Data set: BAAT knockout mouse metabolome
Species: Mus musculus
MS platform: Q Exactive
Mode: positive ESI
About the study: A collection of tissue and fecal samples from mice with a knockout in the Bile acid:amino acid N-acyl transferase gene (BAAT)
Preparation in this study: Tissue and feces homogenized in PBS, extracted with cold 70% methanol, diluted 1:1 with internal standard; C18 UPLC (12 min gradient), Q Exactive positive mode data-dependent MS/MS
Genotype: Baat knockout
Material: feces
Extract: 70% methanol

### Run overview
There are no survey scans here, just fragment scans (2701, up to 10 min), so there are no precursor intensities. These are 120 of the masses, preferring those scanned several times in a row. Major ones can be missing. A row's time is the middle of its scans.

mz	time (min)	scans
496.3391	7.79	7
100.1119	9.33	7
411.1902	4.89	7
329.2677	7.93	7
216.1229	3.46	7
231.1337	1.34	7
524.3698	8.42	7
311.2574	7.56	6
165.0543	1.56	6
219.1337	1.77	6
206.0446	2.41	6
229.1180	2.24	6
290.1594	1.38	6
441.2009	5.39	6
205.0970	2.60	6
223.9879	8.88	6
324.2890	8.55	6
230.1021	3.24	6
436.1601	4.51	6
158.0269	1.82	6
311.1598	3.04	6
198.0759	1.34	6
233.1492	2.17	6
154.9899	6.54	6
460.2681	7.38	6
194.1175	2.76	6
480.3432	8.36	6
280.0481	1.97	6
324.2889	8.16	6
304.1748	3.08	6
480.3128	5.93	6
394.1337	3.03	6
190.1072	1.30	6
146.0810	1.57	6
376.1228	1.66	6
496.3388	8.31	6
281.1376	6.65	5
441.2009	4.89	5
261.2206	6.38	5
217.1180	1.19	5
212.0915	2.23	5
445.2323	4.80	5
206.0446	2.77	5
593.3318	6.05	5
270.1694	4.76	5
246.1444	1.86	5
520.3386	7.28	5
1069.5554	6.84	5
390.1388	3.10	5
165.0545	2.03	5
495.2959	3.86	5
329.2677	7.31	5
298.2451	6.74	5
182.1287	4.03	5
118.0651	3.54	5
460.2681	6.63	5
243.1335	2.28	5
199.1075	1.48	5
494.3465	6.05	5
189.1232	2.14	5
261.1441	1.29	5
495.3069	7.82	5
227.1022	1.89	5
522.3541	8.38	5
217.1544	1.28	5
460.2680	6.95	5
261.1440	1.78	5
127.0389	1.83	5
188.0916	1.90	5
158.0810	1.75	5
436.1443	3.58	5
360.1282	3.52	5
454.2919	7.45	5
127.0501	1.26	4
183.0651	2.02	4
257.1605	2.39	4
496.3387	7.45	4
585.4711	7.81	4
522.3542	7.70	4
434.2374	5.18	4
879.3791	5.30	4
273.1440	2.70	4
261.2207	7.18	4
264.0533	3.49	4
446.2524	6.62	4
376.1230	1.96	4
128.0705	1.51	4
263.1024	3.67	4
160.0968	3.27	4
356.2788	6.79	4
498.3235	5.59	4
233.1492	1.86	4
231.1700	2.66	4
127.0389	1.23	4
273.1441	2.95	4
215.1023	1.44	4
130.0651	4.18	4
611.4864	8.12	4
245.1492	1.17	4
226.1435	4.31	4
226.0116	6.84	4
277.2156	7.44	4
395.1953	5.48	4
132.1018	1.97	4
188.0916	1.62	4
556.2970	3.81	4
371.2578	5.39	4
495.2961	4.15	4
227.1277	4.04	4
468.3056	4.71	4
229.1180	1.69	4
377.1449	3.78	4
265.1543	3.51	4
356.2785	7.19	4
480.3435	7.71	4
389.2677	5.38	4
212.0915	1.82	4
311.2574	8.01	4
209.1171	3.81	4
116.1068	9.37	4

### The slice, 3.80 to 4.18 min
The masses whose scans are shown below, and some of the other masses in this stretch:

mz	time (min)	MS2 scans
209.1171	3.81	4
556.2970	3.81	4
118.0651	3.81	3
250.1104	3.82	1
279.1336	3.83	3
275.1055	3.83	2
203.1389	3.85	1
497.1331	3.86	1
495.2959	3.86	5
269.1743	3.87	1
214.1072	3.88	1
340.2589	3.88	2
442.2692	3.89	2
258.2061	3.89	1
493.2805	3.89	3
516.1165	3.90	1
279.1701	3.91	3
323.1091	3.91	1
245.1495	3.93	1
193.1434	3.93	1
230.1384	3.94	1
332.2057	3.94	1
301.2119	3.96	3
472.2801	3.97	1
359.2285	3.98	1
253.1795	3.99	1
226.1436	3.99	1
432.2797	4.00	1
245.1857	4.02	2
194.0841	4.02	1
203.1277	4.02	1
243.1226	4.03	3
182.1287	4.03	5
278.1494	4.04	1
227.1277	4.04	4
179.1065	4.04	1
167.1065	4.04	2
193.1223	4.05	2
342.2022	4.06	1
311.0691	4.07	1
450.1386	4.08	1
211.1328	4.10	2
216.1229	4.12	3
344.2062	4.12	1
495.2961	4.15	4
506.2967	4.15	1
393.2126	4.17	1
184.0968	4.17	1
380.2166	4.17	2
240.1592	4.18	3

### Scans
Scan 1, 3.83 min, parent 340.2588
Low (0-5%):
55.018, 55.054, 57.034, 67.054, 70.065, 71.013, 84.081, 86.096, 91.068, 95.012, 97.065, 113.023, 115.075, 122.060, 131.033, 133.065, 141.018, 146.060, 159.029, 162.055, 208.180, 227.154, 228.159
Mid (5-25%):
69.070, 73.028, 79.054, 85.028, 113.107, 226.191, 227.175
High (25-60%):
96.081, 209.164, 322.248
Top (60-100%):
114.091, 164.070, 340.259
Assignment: Mass differences fit H2O to 322.248. Tentatively O=C1CCCCCNC(=O)CCCCCNC(=O)CCCCCN1 (C18H33N3O3, [M+H]+).
Chance of each structure: O=C1CCCCCNC(=O)CCCCCNC(=O)CCCCCN1 as [M+H]+, p=56%; 6-[6-(6-aminohexanoylamino)hexanoylamino]hexanoic acid, NCCCCCC(=O)NCCCCCC(=O)NCCCCCC(=O)O as [M+H-H2O]+, p=17%; something else, p=27%

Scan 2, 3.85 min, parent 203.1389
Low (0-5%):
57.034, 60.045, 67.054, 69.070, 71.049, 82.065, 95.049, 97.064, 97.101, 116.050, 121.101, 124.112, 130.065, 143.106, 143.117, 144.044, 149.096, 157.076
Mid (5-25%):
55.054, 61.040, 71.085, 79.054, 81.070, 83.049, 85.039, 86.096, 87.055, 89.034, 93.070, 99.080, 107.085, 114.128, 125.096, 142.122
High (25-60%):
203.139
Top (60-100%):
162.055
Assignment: Ion formula C9H19N2O3+; adduct and structure open. This scan alone may not settle the call.

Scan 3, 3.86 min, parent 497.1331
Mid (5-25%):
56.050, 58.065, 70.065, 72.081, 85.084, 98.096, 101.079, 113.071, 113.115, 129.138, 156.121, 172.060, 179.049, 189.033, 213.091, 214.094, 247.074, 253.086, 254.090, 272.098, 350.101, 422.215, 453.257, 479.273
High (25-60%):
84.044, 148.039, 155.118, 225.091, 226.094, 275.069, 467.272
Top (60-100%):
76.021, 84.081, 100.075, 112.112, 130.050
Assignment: Best ion formula, uncertain: C20H25N4O9S+.

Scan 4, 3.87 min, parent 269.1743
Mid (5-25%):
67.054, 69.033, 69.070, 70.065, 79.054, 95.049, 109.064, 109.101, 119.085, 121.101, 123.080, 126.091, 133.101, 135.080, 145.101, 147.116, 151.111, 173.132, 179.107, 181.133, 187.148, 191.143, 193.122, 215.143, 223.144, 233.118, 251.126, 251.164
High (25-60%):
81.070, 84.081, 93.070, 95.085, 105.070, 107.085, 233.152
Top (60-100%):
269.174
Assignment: Mass differences fit H2O to 251.164, 2 H2O to 233.152, 3 H2O to 215.143. By mass alone: 105.070 C8H9+, 95.085 C7H11+, 93.070 C7H9+, 84.081 C5H10N+, 81.070 C6H9+.

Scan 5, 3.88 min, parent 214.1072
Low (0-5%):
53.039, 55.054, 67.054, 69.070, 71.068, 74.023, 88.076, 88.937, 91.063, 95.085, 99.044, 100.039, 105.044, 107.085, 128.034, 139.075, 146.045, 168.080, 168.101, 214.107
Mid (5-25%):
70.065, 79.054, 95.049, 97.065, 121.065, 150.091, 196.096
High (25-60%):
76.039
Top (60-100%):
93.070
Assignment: Assigned product ions: 121.065 C8H9O+, 93.070 C7H9+, 76.039 C2H6NO2+. Likely formula C10H15NO4 ([M+H]+, ion C10H16NO4+). Likely class: Carboxylic acids and derivatives.

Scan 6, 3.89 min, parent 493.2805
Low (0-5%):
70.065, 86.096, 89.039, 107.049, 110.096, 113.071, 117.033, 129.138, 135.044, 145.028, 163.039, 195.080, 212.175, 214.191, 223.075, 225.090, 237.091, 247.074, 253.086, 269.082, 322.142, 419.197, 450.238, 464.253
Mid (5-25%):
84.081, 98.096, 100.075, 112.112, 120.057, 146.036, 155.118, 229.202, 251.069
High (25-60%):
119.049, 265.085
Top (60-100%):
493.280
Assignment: Likely formula C28H36N4O4 ([M+H]+, ion C28H37N4O4+).
Chance of each structure for C28H36N4O4 [M+H]+: O=C1C2c3cc(ccc3OC2c2ccc(O)cc2)C2CC(O)=NCCCN1CCCCNCCCN2, p=24%; O=C1CC2NCCCNCCCCN(CCCN1)C(=O)C=Cc1ccc(O)c(c1)Oc1ccc2cc1, p=20%; O=C1CC2NCCCNCCCCN(CCCN1)C(=O)C1c3c(cccc32)OC1c1ccc(O)cc1, p=6%; O=C1CC2NCCCCNCCCN(CCCN1)C(=O)C1c3cc2ccc3OC1c1ccc(O)cc1, p=3%; something else, p=47%

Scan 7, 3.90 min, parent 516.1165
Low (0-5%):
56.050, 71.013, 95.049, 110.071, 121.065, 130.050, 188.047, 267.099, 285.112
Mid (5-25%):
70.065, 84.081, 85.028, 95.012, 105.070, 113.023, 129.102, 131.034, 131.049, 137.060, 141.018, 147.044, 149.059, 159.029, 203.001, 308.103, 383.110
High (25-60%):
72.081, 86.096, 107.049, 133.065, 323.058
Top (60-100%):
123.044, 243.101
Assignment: Assigned ions: 243.101 C15H15O3+, 133.065 C9H9O+, 123.044 C7H7O2+, 107.049 C7H7O+. Ion formula C21H26NO12S+; adduct and structure open.

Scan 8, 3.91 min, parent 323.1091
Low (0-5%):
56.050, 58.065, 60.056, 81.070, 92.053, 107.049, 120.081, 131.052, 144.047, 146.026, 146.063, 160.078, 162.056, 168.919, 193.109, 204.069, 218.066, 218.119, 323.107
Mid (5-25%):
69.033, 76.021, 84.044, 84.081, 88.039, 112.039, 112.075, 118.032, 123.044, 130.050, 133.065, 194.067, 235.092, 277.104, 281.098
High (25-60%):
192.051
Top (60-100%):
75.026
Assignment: Likely formula C12H22N2O4S2 ([M+H]+, ion C12H23N2O4S2+). Likely class: Carboxylic acids and derivatives.
Chance of each structure for C12H22N2O4S2 [M+H]+: CSCCNC(=O)CC(C)SCC(NC(C)=O)C(=O)O (in silico), p=13%; something else, p=87%

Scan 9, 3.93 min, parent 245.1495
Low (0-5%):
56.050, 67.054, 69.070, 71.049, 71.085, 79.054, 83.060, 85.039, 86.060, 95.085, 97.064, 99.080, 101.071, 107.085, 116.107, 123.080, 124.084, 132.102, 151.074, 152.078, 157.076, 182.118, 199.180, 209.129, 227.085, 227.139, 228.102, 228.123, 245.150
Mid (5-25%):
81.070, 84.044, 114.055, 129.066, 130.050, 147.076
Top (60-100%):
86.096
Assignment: Likely formula C11H20N2O4 ([M+H]+, ion C11H21N2O4+). Likely class: Carboxylic acids and derivatives.

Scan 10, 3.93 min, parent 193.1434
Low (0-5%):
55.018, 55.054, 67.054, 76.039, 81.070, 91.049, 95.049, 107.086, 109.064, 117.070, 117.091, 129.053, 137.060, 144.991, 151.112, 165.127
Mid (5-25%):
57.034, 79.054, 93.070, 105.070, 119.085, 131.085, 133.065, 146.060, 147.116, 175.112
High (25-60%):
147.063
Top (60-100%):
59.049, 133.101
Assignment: Fragment formulas: 105.070 C8H9+, 93.070 C7H9+, 59.049 C3H7O+, 57.034 C3H5O+. Best ion formula, uncertain: C9H21O4+.

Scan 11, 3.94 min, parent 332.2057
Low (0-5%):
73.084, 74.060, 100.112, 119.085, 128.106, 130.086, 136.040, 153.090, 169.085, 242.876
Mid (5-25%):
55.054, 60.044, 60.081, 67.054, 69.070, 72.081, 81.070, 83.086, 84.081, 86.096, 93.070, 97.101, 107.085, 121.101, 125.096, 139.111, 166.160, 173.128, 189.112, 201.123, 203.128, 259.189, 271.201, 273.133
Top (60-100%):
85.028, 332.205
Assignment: Fragments are those of a acylcarnitine. Mass fits CAR 9:1;O2, C16H29NO6, as [M+H]+. Only the carbons, unsaturation and extra oxygens of the chain are known.

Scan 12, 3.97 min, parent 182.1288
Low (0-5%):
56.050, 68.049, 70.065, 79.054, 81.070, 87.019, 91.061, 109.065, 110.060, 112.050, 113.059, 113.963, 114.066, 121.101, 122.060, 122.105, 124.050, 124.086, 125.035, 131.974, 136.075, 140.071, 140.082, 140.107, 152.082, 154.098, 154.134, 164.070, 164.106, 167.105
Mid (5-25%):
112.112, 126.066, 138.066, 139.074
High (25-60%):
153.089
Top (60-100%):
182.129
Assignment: Mass differences fit C4H8 to 126.066. Likely formula C9H15N3O ([M+H]+, ion C9H16N3O+). This scan alone may not settle the call.

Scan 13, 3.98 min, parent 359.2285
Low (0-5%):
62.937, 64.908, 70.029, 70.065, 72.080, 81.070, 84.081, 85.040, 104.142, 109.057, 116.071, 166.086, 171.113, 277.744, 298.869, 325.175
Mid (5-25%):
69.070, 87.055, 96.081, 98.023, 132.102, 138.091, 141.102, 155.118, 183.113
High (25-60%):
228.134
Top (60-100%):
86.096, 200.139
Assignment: Likely formula C16H30N4O5 ([M+H]+, ion C16H31N4O5+). Likely class: Polypeptides.
Chance of each structure for C16H30N4O5 [M+H]+: Asn-Ile-Ile, CCC(C)C(NC(=O)C(NC(=O)C(N)CC(N)=O)C(C)CC)C(=O)O, p=10%; Asn-Ile-Leu, CCC(C)C(NC(=O)C(N)CC(N)=O)C(=O)NC(CC(C)C)C(=O)O, p=4%; Asn-Leu-Ile, CCC(C)C(NC(=O)C(CC(C)C)NC(=O)C(N)CC(N)=O)C(=O)O, p=4%; something else, p=82%

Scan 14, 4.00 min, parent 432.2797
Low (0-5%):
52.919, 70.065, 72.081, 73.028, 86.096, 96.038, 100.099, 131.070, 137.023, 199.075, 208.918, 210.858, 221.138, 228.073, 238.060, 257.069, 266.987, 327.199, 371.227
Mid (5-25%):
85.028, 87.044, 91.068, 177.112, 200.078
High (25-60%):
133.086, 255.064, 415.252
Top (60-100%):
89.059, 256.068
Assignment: Fragments: 415.252 C18H39O10+, 133.086 C6H13O3+, 89.059 C4H9O2+. [M+NH4]+ of C18H38O10, probably Nonaethylene glycol, OCCOCCOCCOCCOCCOCCOCCOCCOCCO. Likely class: Organooxygen compounds.
Chance of each structure for C18H38O10 [M+NH4]+: Nonaethylene glycol, OCCOCCOCCOCCOCCOCCOCCOCCOCCO, p=77%; something else, p=23%

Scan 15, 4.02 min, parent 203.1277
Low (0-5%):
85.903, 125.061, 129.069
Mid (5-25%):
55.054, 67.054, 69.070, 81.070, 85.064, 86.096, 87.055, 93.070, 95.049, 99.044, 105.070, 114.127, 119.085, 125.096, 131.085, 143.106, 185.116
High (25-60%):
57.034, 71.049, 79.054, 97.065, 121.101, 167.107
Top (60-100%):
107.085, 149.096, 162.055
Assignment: Fragment formulas: 149.096 C10H13O+, 107.085 C8H11+, 79.054 C6H7+. Ion formula C10H19O4+; adduct and structure open.

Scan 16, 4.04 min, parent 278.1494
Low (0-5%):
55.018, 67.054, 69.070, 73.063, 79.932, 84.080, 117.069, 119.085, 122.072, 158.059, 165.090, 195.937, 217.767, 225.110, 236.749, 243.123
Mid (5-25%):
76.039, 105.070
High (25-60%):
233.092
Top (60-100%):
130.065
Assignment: Mass differences fit C2H7N to 233.092. Likely formula C14H16N2O3 ([M+NH4]+, ion C14H20N3O3+).

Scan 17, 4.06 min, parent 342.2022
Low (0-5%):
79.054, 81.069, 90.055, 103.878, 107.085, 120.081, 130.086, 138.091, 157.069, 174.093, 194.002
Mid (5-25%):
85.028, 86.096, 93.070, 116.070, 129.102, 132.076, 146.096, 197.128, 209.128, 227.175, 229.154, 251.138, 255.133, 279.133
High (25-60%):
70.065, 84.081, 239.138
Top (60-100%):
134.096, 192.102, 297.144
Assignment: Mass differences fit C2H7N to 297.144. Likely formula C16H27N3O5 ([M+H]+, ion C16H28N3O5+). This scan alone may not settle the call.

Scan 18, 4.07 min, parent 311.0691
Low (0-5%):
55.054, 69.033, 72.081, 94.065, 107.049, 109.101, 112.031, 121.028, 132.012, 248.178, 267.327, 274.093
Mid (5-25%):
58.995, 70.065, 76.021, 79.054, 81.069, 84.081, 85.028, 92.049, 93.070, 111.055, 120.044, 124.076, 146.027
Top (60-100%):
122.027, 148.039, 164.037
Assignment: Likely formula C13H14N2O5S ([M+H]+, ion C13H15N2O5S+). Likely class: Carboxylic acids and derivatives.

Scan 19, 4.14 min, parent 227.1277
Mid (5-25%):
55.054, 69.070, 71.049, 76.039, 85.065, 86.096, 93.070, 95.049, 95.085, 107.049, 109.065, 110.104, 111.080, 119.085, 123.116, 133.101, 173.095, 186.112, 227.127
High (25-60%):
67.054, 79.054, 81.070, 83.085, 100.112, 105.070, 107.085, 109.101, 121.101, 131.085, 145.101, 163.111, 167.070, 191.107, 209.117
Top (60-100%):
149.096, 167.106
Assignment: Mass differences fit H2O to 209.117, 2 H2O to 191.107, C2H4O2 to 167.106, C6H10O4 to 81.070. By mass alone: 149.096 C10H13O+, 121.101 C9H13+, 107.085 C8H11+, 83.085 C6H11+, 81.070 C6H9+.

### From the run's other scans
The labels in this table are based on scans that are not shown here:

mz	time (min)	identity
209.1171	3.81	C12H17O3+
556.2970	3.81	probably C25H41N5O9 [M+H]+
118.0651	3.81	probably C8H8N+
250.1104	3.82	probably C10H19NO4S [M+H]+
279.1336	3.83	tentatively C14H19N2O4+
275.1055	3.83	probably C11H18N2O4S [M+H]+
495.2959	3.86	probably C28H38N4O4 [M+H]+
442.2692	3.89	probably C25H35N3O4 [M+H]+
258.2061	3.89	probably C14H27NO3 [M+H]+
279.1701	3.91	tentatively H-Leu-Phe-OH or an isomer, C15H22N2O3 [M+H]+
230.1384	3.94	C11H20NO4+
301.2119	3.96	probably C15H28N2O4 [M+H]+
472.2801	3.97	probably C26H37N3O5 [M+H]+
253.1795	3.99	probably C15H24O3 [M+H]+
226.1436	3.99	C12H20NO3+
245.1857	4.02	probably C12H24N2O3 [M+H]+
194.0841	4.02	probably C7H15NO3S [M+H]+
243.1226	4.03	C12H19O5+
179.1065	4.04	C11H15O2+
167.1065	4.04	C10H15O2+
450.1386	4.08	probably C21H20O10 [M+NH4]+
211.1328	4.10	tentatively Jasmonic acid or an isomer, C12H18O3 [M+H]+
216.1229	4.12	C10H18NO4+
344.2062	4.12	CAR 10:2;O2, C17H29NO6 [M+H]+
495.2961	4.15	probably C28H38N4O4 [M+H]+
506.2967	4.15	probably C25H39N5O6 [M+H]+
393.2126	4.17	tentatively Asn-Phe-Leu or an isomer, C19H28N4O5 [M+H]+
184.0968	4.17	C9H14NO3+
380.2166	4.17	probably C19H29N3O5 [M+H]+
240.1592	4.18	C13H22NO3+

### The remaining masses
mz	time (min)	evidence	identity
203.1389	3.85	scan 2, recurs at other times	probably C9H19N2O3+ (perhaps background, or a peak's tail)
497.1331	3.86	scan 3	tentatively C20H25N4O9S+
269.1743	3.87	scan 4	unassigned
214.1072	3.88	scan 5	probably C10H15NO4 [M+H]+
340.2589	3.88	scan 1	tentatively O=C1CCCCCNC(=O)CCCCCNC(=O)CCCCCN1, C18H33N3O3 [M+H]+, usually a lab contaminant
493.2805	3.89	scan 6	probably C28H36N4O4 [M+H]+
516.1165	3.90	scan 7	C21H26NO12S+
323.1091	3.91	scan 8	probably C12H22N2O4S2 [M+H]+
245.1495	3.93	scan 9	probably C11H20N2O4 [M+H]+
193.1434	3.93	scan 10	tentatively C9H21O4+
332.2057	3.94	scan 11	CAR 9:1;O2, C16H29NO6 [M+H]+
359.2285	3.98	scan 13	probably C16H30N4O5 [M+H]+
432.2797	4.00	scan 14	likely Nonaethylene glycol, C18H38O10 [M+NH4]+, usually a lab contaminant
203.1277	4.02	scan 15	C10H19O4+
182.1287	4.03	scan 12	probably C9H15N3O [M+H]+
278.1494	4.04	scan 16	probably C14H16N2O3 [M+NH4]+
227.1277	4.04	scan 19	unassigned
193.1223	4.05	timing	probably [M+H-H2O]+ of the molecule that gives 211.1328 (tentatively Jasmonic acid or an isomer)
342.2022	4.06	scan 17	probably C16H27N3O5 [M+H]+
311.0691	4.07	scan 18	probably C13H14N2O5S [M+H]+

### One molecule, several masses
- At 4.10 min, 2 masses probably come from one molecule, tentatively Jasmonic acid or an isomer (C12H18O3): 211.1328 [M+H]+ and 193.1223 [M+H-H2O]+.